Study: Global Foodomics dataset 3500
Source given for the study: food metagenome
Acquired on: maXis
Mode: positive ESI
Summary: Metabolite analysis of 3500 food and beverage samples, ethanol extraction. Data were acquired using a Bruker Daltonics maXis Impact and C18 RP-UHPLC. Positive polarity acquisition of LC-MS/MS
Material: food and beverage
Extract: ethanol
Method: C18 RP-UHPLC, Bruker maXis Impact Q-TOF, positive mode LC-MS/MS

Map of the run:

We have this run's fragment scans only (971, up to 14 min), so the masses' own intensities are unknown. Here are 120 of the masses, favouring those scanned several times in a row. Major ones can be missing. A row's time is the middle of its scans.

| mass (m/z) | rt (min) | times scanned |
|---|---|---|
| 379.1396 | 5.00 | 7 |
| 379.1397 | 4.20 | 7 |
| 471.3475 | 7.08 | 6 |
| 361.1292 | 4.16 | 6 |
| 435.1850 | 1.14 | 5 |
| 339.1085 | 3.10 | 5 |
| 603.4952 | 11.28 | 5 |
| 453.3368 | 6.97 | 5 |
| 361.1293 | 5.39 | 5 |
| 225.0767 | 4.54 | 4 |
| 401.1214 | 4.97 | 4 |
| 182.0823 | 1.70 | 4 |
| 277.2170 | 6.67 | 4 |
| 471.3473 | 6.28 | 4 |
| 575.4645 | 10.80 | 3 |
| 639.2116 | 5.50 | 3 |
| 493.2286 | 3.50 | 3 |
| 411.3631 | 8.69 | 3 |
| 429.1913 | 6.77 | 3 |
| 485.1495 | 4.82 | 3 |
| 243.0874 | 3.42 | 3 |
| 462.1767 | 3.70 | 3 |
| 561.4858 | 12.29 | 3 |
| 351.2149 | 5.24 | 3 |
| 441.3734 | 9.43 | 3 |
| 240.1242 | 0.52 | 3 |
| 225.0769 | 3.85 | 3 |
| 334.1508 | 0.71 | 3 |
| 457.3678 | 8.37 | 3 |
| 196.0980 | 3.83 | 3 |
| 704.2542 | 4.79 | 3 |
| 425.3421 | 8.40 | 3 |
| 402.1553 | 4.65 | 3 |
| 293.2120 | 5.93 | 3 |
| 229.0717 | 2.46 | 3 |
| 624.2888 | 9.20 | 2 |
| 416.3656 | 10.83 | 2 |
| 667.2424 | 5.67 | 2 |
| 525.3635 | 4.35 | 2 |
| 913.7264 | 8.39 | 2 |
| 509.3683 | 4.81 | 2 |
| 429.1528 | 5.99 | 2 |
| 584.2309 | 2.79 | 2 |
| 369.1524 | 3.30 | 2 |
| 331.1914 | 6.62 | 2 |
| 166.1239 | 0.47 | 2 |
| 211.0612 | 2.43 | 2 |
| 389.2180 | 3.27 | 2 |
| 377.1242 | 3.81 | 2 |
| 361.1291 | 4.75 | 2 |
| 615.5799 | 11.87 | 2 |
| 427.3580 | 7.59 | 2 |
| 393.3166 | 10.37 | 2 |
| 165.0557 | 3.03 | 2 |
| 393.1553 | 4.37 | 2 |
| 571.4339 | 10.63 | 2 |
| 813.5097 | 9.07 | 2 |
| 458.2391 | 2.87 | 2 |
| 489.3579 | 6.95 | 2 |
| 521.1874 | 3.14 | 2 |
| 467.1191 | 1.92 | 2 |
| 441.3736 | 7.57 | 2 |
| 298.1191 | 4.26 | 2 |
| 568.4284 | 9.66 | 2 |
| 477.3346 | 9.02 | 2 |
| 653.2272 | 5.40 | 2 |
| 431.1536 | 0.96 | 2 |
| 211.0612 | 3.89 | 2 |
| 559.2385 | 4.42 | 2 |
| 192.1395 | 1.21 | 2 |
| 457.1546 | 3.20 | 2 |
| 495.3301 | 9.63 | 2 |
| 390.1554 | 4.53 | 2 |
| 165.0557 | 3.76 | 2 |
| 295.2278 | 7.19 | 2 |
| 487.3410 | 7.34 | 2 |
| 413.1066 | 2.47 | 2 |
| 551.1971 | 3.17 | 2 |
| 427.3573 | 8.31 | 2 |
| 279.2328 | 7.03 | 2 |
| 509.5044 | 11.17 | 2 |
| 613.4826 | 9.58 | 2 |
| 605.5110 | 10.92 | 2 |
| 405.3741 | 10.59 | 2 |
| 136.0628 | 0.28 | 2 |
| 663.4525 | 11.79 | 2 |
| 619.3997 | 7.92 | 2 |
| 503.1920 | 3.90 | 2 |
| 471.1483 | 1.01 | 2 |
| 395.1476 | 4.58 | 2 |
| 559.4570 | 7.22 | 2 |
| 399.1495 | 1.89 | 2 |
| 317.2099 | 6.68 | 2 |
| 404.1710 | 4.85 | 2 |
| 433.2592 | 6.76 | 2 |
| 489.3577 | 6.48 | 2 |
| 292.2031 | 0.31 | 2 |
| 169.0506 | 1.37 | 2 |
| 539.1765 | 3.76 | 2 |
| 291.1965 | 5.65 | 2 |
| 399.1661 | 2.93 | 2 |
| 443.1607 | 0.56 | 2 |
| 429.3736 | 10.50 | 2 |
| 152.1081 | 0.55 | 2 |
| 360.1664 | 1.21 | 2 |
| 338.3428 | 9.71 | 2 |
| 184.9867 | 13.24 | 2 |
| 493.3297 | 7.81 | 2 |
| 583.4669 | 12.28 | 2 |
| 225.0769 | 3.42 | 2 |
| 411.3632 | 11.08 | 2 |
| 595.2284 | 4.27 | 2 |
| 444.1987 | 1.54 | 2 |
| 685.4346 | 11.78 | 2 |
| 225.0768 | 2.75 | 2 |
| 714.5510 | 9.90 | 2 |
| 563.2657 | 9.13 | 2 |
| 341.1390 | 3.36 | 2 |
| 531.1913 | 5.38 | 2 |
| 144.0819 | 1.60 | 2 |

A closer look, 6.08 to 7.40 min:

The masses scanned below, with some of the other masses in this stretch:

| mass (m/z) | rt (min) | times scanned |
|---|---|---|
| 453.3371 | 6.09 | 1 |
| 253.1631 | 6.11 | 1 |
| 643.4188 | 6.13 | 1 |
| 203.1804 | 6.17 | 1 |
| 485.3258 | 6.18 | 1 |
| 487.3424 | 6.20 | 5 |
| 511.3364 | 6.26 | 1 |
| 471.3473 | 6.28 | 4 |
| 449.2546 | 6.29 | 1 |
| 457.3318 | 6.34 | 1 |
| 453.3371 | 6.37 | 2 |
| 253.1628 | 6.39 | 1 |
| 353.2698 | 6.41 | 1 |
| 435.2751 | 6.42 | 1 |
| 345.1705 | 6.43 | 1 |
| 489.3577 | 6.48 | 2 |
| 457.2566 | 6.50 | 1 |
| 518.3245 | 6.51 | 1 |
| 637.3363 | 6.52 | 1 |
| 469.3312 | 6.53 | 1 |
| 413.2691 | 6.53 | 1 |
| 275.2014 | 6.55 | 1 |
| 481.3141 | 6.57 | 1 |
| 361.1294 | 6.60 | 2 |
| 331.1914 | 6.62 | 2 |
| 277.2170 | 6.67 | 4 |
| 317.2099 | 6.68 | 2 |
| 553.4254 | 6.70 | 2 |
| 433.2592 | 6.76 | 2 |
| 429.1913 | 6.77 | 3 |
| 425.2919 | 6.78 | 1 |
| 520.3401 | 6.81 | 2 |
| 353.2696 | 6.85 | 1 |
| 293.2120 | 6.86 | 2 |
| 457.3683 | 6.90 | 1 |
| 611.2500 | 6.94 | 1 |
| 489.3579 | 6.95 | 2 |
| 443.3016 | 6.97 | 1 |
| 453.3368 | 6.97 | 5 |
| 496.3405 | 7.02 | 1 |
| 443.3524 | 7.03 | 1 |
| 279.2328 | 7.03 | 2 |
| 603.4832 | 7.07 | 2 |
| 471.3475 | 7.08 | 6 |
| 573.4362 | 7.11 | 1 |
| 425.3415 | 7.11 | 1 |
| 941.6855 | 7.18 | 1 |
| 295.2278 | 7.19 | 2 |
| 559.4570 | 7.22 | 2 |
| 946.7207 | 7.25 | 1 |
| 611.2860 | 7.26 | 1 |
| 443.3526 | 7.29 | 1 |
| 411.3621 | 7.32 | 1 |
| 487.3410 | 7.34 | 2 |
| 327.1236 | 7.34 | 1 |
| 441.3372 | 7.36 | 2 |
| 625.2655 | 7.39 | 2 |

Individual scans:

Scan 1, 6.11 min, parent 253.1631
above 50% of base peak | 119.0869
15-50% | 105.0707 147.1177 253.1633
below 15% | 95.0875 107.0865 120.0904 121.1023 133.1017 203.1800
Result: Best ion formula, uncertain: C15H25OS+. (p = 0.58).
Peaks: 105.0707: C8H9+; 107.0865: C8H11+; 119.0869: C9H11+; 121.1023: C9H13+; 133.1017: C10H13+; 147.1177: C11H15+; 203.1800: C15H23+ loss of H2OS; 253.1633: C15H25OS+ precursor

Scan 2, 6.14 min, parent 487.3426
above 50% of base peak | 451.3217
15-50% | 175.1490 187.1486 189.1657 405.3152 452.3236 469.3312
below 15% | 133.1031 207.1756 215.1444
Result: Likely formula C30H46O5 ([M+H]+, ion C30H47O5+). (p = 0.77).
Peaks: 175.1490: C13H19+; 187.1486: C14H19+; 189.1657: C14H21+; 207.1756: C14H23O+; 215.1444: C15H19O+; 451.3217: C30H43O3+ loss of 2 H2O

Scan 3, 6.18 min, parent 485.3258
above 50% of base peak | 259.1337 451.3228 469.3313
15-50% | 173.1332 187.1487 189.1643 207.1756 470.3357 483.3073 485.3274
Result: Best ion formula, uncertain: C30H45O5+. A better scan would help confirm this. (p = 0.60).
Peaks: 173.1332: C13H17+; 187.1487: C14H19+; 189.1643: C14H21+; 207.1756: C14H23O+; 259.1337: C16H19O3+; 485.3274: C30H45O5+ precursor

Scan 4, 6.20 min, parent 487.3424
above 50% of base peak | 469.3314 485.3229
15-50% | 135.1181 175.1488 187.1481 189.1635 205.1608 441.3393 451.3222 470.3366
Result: The ion is C30H47O5+.

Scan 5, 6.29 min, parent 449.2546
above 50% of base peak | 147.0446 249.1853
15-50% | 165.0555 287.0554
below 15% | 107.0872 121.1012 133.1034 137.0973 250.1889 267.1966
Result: Likely formula C25H36O7 ([M+H]+, ion C25H37O7+). (p = 0.82).
Peaks: 121.1012: C9H13+; 137.0973: C9H13O+; 147.0446: C9H7O2+; 165.0555: C9H9O3+; 249.1853: C16H25O2+; 267.1966: C16H27O3+

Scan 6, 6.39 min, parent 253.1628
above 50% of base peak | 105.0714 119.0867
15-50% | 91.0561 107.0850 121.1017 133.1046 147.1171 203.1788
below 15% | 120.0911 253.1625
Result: Best ion formula, uncertain: C15H25OS+. (p = 0.59).
Peaks: 105.0714: C8H9+; 119.0867: C9H11+; 121.1017: C9H13+; 133.1046: C7H17S+; 147.1171: C11H15+; 253.1625: C15H25OS+ precursor

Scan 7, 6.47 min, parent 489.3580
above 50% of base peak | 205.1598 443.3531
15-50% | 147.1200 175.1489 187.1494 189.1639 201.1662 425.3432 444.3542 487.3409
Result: Likely formula C30H48O5 ([M+H]+, ion C30H49O5+). (p = 0.85).
Structure candidates for C30H48O5 [M+H]+, most likely first: Madasiatic acid, CC1CCC2(C(=O)O)CCC3(C)C(=CCC4C5(C)CC(O)C(O)C(C)(C)C5C(O)CC43C)C2C1C (5%); euscaphic acid, CC1CCC2(C(=O)O)CCC3(C)C(=CCC4C5(C)CC(O)C(O)C(C)(C)C5CCC43C)C2C1(C)O (5%); bayogenin, CC1(C)CCC2(C(=O)O)CCC3(C)C(=CCC4C5(C)CC(O)C(O)C(C)(CO)C5CCC43C)C2C1 (4%); Asiatic Acid, CC1CCC2(C(=O)O)CCC3(C)C(=CCC4C5(C)CC(O)C(O)C(C)(CO)C5CCC43C)C2C1C (4%); not listed (82%)
Peaks: 175.1489: C13H19+; 187.1494: C14H19+; 205.1598: C14H21O+; 425.3432: C29H45O2+ loss of CH2O2 + H2O; 443.3531: C29H47O3+ loss of CH2O2

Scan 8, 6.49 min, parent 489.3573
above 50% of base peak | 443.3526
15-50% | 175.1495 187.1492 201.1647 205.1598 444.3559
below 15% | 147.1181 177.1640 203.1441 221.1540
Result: [M+H]+ of C30H48O5; a weak lead is Asiatic Acid, CC1CCC2(C(=O)O)CCC3(C)C(=CCC4C5(C)CC(O)C(O)C(C)(CO)C5CCC43C)C2C1C or something close to it. (p = 0.58). Likely class: Prenol lipids.
Structure candidates for C30H48O5 [M+H]+, most likely first: Asiatic Acid, CC1CCC2(C(=O)O)CCC3(C)C(=CCC4C5(C)CC(O)C(O)C(C)(CO)C5CCC43C)C2C1C (14%); bayogenin, CC1(C)CCC2(C(=O)O)CCC3(C)C(=CCC4C5(C)CC(O)C(O)C(C)(CO)C5CCC43C)C2C1 (14%); euscaphic acid, CC1CCC2(C(=O)O)CCC3(C)C(=CCC4C5(C)CC(O)C(O)C(C)(C)C5CCC43C)C2C1(C)O (14%); CC1C(O)CC2(C(=O)O)CCC3(C)C(=CCC4C5(C)CC(O)C(O)C(C)(C)C5CCC43C)C2C1C (4%); not listed (54%)
Peaks: 147.1181: C11H15+; 175.1495: C13H19+; 177.1640: C13H21+; 187.1492: C14H19+; 201.1647: C15H21+; 203.1441: C14H19O+; 205.1598: C14H21O+; 221.1540: C14H21O2+; 443.3526: C29H47O3+ loss of CH2O2

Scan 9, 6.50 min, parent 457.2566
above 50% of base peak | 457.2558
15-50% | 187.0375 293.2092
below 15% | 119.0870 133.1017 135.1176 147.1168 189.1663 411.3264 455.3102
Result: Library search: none. No confident formula. Low-mass fragments fit 135.1176 C10H15+, 133.1017 C10H13+, 119.0870 C9H11+.

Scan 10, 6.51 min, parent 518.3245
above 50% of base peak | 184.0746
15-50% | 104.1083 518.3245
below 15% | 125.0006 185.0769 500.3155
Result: [M+H]+ of LPC 18:3, C26H48NO7P (rule-based lipid annotation). The chain is known only by its carbons and double bonds.
Peaks: 104.1083: C5H14NO+; 125.0006: C2H6O4P+; 184.0746: C5H15NO4P+; 500.3155: C26H47NO6P+ loss of H2O; 518.3245: C26H49NO7P+ precursor

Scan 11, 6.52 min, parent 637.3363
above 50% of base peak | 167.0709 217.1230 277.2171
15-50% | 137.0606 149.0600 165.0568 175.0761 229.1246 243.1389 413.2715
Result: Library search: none. No confident formula.

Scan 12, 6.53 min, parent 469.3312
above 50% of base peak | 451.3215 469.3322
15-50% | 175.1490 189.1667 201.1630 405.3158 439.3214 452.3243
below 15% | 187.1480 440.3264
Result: [M+H]+ of C30H44O4; a weak lead is 3-oxoglycyrrhetinic acid, CC1(C(=O)O)CCC2(C)CCC3(C)C(=CC(=O)C4C5(C)CCC(=O)C(C)(C)C5CCC43C)C2C1 or something close to it. (p = 0.62).
Structure candidates for C30H44O4 [M+H]+, most likely first: 3-oxoglycyrrhetinic acid, CC1(C(=O)O)CCC2(C)CCC3(C)C(=CC(=O)C4C5(C)CCC(=O)C(C)(C)C5CCC43C)C2C1 (30%); not listed (70%)
Peaks: 175.1490: C13H19+; 405.3158: C29H41O+ loss of CH2O2 + H2O; 439.3214: C29H43O3+ loss of CH2O; 451.3215: C30H43O3+ loss of H2O; 469.3322: C30H45O4+ precursor

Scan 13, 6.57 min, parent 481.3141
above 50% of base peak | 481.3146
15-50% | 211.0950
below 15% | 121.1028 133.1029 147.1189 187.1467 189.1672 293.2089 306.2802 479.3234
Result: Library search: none. No confident formula. Low-mass fragments fit 133.1029 C10H13+, 121.1028 C9H13+.

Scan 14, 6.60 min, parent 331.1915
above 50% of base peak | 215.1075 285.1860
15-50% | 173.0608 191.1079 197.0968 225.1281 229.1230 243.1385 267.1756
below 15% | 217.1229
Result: Putatively carnosol (C20H26O4, [M+H]+): c1(C(C)C)cc2c(c(O)c1O)C13CCCC(C)(C)C1CC2OC3=O.
Peaks: 173.0608: C11H9O2+; 191.1079: C12H15O2+; 197.0968: C14H13O+; 215.1075: C14H15O2+; 217.1229: C14H17O2+; 225.1281: C16H17O+; 229.1230: C15H17O2+; 243.1385: C16H19O2+ loss of C4H8O2; 267.1756: C19H23O+ loss of CH2O2 + H2O; 285.1860: C19H25O2+ loss of CH2O2

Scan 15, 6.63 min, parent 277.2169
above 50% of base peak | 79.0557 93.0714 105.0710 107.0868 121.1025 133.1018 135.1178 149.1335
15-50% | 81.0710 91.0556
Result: The ion is C18H29O2+. (p = 1.00).
Peaks: 79.0557: C6H7+; 81.0710: C6H9+; 91.0556: C7H7+; 93.0714: C7H9+; 105.0710: C8H9+; 107.0868: C8H11+; 121.1025: C9H13+; 133.1018: C10H13+; 135.1178: C10H15+; 149.1335: C11H17+

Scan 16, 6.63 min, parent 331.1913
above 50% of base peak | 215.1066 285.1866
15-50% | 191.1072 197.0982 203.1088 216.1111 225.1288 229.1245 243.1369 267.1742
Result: The ion is C20H27O4+. A better scan would help confirm this.

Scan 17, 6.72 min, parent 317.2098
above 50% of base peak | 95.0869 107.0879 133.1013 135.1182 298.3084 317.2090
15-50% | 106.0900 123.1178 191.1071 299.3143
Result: The ion is C18H30NaO3+. This ion alone may not settle the call. (p = 0.95).
Peaks: 95.0869: C7H11+; 123.1178: C9H15+; 133.1013: C10H13+; 135.1182: C10H15+; 191.1071: C12H15O2+; 317.2090: C18H30NaO3+ precursor

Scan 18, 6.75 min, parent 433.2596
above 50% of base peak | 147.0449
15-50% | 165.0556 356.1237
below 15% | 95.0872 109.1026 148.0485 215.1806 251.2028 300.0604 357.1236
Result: Likely formula C25H36O6 ([M+H]+, ion C25H37O6+). (p = 0.84).
Peaks: 109.1026: C8H13+; 147.0449: C9H7O2+; 165.0556: C9H9O3+; 215.1806: C16H23+; 251.2028: C16H27O2+

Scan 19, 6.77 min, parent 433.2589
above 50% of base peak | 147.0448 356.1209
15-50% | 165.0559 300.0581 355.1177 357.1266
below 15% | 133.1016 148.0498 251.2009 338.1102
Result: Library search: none. No confident formula. Low-mass fragments fit 133.1016 C10H13+.

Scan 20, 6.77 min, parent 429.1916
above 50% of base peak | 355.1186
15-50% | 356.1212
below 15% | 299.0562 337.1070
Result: [M+H]+ of C24H28O7; a weak lead is garcinone D, COc1c(O)cc2oc3cc(O)c(CC=C(C)C)c(O)c3c(=O)c2c1CCC(C)(C)O or something close to it. (p = 0.68). Likely class: Benzopyrans.
Structure candidates for C24H28O7 [M+H]+, most likely first: garcinone D, COc1c(O)cc2oc3cc(O)c(CC=C(C)C)c(O)c3c(=O)c2c1CCC(C)(C)O (5%); 3-Isomangostin, COc1c(O)cc2oc3cc4c(c(O)c3c(=O)c2c1CCC(C)(C)O)CCC(C)(C)O4 (3%); Cratoxylone, COc1c(O)cc2oc3cc(O)c(CCC(C)(C)O)c(O)c3c(=O)c2c1CC=C(C)C (3%); not listed (89%)
Peaks: 299.0562: C16H11O6+; 355.1186: C20H19O6+ loss of C4H10O

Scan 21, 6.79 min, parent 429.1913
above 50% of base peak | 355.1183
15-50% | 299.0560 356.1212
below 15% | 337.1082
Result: [M+H]+ of C24H28O7; a weak lead is garcinone D, COc1c(O)cc2oc3cc(O)c(CC=C(C)C)c(O)c3c(=O)c2c1CCC(C)(C)O or something close to it. (p = 0.68). Likely class: Benzopyrans.
Structure candidates for C24H28O7 [M+H]+, most likely first: garcinone D, COc1c(O)cc2oc3cc(O)c(CC=C(C)C)c(O)c3c(=O)c2c1CCC(C)(C)O (5%); 3-Isomangostin, COc1c(O)cc2oc3cc4c(c(O)c3c(=O)c2c1CCC(C)(C)O)CCC(C)(C)O4 (3%); Cratoxylone, COc1c(O)cc2oc3cc(O)c(CCC(C)(C)O)c(O)c3c(=O)c2c1CC=C(C)C (3%); not listed (89%)
Peaks: 299.0560: C16H11O6+; 355.1183: C20H19O6+ loss of C4H10O

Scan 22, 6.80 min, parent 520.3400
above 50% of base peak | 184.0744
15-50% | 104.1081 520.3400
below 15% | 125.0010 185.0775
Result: Level 3: LPC 18:2 | C26H50NO7P | [M+H]+. The chain is known only by its carbons and double bonds.
Peaks: 104.1081: C5H14NO+; 125.0010: C2H6O4P+; 184.0744: C5H15NO4P+; 520.3400: C26H51NO7P+ precursor

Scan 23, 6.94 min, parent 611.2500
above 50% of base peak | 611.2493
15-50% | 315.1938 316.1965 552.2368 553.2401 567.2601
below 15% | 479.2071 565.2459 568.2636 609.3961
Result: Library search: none. Tentative formulas, best first: C32H34F3N4O5+ 0.22. Neutral losses: CO2 to 567.2601, CH2O2 to 565.2459, C5H8O4 to 479.2071.

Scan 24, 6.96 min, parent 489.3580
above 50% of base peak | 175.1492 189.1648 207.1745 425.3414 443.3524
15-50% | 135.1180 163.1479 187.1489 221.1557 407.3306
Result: Likely formula C30H48O5 ([M+H]+, ion C30H49O5+). (p = 0.87). Likely class: Prenol lipids.
Structure candidates for C30H48O5 [M+H]+, most likely first: euscaphic acid, CC1CCC2(C(=O)O)CCC3(C)C(=CCC4C5(C)CC(O)C(O)C(C)(C)C5CCC43C)C2C1(C)O (11%); bayogenin, CC1(C)CCC2(C(=O)O)CCC3(C)C(=CCC4C5(C)CC(O)C(O)C(C)(CO)C5CCC43C)C2C1 (4%); not listed (85%)
Peaks: 135.1180: C10H15+; 175.1492: C13H19+; 187.1489: C14H19+; 189.1648: C14H21+; 221.1557: C14H21O2+

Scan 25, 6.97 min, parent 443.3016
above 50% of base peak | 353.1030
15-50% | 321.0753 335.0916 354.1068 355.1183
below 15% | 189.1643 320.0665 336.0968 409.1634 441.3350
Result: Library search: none. No confident formula.

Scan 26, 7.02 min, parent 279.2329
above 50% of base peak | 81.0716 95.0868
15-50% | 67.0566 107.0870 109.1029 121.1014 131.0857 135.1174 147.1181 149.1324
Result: Probably FA 18:3, C18H30O2, as [M+H]+. (p = 0.81).
Peaks: 95.0868: C7H11+; 107.0870: C8H11+; 121.1014: C9H13+; 131.0857: C10H11+; 135.1174: C10H15+; 147.1181: C11H15+

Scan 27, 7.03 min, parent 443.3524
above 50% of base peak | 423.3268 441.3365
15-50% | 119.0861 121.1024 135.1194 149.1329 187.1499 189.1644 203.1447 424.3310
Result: Best ion formula, uncertain: C29H47O3+.

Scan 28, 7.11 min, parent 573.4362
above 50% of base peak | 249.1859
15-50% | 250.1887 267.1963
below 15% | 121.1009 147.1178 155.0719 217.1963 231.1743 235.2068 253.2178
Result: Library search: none. No confident formula. Low-mass fragments fit 155.0719 C8H11O3+, 147.1178 C11H15+.

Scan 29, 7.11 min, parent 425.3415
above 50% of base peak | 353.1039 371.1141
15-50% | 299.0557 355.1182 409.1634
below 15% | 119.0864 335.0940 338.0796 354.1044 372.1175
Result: Best ion formula, uncertain: C29H45O2+. A better scan would help confirm this. Some main peaks are unassigned, so the spectrum may be mixed.

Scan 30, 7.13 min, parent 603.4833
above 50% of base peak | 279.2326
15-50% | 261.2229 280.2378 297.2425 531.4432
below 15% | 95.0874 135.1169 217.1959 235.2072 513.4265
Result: Likely formula C34H66O8 ([M+H]+, ion C34H67O8+). (p = 0.77).
Peaks: 135.1169: C10H15+; 217.1959: C16H25+; 235.2072: C16H27O+; 261.2229: C18H29O+; 279.2326: C18H31O2+; 531.4432: C34H59O4+

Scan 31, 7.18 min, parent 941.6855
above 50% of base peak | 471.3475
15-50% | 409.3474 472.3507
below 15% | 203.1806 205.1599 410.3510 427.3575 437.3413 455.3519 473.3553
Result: [2M+H]+ of C30H46O4; a weak lead is enoxolone, CC1(C(=O)O)CCC2(C)CCC3(C)C(=CC(=O)C4C5(C)CCC(O)C(C)(C)C5CCC43C)C2C1 or something close to it. This ion alone may not settle the call. (p = 0.52).
Peaks: 203.1806: C15H23+; 205.1599: C14H21O+; 409.3474: C29H45O+; 471.3475: C30H47O4+

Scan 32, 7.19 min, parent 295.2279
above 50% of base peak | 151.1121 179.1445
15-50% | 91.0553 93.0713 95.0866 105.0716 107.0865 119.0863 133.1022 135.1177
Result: Likely formula C18H30O3 ([M+H]+, ion C18H31O3+). (p = 0.82).
Peaks: 91.0553: C7H7+; 93.0713: C7H9+; 95.0866: C7H11+; 107.0865: C8H11+; 119.0863: C9H11+; 133.1022: C10H13+; 135.1177: C10H15+; 151.1121: C10H15O+; 179.1445: C12H19O+

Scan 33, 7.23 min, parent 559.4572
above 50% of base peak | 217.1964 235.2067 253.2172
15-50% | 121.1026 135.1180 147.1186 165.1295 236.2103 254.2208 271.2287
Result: Best ion formula, uncertain: C32H63O7+. (p = 0.53).
Structure candidates for C32H62O7 [M+H]+, most likely first: O=C(O)CCCCCCCCC(O)CCCCCCOC(=O)CCCCCCCCC(O)CCCCCCO (7%); O=C(O)CCCCCCCCC(CCCCCCO)OC(=O)CCCCCCCCC(O)CCCCCCO (6%); not listed (87%)
Peaks: 121.1026: C9H13+; 135.1180: C10H15+; 147.1186: C11H15+; 217.1964: C16H25+; 235.2067: C16H27O+; 253.2172: C16H29O2+; 271.2287: C16H31O3+

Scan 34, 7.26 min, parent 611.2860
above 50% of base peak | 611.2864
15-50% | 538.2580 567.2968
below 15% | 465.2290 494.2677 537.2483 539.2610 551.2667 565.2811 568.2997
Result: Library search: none. No confident formula. Neutral losses: CO2 to 567.2968, CH2O2 to 565.2811, C2H4O2 to 551.2667, C6H10O4 to 465.2290.

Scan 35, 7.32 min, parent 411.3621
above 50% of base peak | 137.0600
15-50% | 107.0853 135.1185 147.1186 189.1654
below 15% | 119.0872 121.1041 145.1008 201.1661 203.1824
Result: Best ion formula, uncertain: C29H47O+. Some main peaks are unassigned, so the spectrum may be mixed.

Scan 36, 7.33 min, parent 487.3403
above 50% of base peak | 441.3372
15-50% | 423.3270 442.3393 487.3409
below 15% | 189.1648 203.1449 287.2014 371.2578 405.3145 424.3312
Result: Best ion formula, uncertain: C28H48NaO5+. (p = 0.54).
Peaks: 189.1648: C14H21+; 203.1449: C14H19O+; 371.2578: C22H36NaO3+; 423.3270: C27H44NaO2+ loss of CH2O2 + H2O; 441.3372: C27H46NaO3+ loss of CH2O2; 487.3409: C28H48NaO5+ precursor

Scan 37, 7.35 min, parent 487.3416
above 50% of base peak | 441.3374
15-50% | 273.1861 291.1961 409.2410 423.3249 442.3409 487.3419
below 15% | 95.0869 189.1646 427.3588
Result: Best ion formula, uncertain: C30H47O5+. (p = 0.80).
Peaks: 95.0869: C7H11+; 189.1646: C14H21+; 273.1861: C18H25O2+; 291.1961: C18H27O3+; 441.3374: C29H45O3+ loss of CH2O2; 487.3419: C30H47O5+ precursor

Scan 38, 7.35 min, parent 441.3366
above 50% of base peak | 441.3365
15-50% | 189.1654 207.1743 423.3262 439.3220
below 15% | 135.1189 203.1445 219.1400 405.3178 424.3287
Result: Likely formula C29H44O3 ([M+H]+, ion C29H45O3+). (p = 0.74).
Peaks: 189.1654: C14H21+; 203.1445: C14H19O+; 219.1400: C14H19O2+; 405.3178: C29H41O+ loss of 2 H2O; 441.3365: C29H45O3+ precursor

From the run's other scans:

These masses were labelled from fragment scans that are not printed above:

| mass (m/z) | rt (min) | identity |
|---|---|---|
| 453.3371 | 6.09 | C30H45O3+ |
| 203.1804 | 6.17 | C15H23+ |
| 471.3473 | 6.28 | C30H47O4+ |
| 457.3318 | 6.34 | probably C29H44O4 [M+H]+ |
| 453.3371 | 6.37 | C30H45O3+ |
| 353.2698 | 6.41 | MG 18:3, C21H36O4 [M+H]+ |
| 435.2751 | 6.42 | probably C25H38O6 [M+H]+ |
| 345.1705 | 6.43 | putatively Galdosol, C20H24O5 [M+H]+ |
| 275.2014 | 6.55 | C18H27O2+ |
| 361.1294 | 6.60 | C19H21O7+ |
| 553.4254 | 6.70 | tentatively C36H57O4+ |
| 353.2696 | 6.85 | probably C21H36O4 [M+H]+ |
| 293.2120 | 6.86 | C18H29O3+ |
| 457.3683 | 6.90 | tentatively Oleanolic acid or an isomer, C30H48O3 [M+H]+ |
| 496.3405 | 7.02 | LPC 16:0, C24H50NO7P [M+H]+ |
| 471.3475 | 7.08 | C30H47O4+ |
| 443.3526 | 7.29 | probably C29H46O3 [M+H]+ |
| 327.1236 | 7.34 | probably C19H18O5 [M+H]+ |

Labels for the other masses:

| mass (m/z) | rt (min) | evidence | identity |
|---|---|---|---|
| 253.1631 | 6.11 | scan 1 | tentatively C15H25OS+ |
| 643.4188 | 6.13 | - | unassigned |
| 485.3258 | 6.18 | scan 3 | tentatively C30H45O5+ |
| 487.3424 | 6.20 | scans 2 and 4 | probably C30H46O5 [M+H]+ |
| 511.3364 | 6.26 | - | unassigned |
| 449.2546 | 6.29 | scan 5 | probably C25H36O7 [M+H]+ |
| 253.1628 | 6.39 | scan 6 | tentatively C15H25OS+ |
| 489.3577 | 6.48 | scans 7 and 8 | tentatively Asiatic Acid or an isomer, C30H48O5 [M+H]+ |
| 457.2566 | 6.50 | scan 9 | unassigned |
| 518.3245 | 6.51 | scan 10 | LPC 18:3, C26H48NO7P [M+H]+ |
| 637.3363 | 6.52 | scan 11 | unassigned |
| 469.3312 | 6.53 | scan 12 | tentatively 3-oxoglycyrrhetinic acid or an isomer, C30H44O4 [M+H]+ |
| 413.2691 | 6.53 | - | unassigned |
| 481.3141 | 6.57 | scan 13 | unassigned |
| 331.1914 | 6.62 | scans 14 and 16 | putatively carnosol, C20H26O4 [M+H]+ |
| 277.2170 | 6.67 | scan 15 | C18H29O2+ |
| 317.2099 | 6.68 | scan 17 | probably C18H30NaO3+ |
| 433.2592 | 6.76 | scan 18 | probably C25H36O6 [M+H]+ |
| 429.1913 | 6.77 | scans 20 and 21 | tentatively garcinone D or an isomer, C24H28O7 [M+H]+ |
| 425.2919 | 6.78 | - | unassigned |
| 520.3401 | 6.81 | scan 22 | LPC 18:2, C26H50NO7P [M+H]+ |
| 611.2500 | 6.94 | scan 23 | unassigned |
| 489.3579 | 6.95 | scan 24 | probably C30H48O5 [M+H]+ |
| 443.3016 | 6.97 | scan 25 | unassigned |
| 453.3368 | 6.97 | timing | probably [M+H-2H2O]+ of the molecule that gives 489.3579 (C30H48O5) |
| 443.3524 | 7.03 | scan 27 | tentatively C29H47O3+ |
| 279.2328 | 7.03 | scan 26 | likely FA 18:3, C18H30O2 [M+H]+ |
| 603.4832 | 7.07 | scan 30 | probably C34H66O8 [M+H]+ |
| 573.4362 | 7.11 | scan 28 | unassigned |
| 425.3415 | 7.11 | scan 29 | tentatively C29H45O2+ (the spectrum may be mixed) |
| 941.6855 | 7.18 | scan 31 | tentatively enoxolone or an isomer, C30H46O4 [2M+H]+ |
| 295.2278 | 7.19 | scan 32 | probably C18H30O3 [M+H]+ |
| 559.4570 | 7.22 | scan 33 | tentatively C32H63O7+ |
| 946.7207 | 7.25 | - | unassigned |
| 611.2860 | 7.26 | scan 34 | unassigned |
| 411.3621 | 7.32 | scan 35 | tentatively C29H47O+ (the spectrum may be mixed) |
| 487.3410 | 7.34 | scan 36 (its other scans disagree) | tentatively C28H48NaO5+ |
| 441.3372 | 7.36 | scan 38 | probably C29H44O3 [M+H]+ |
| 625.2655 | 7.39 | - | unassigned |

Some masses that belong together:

- At 6.95 min, 2 masses probably come from one molecule, C30H48O5: 489.3579 [M+H]+ and 453.3368 [M+H-2H2O]+.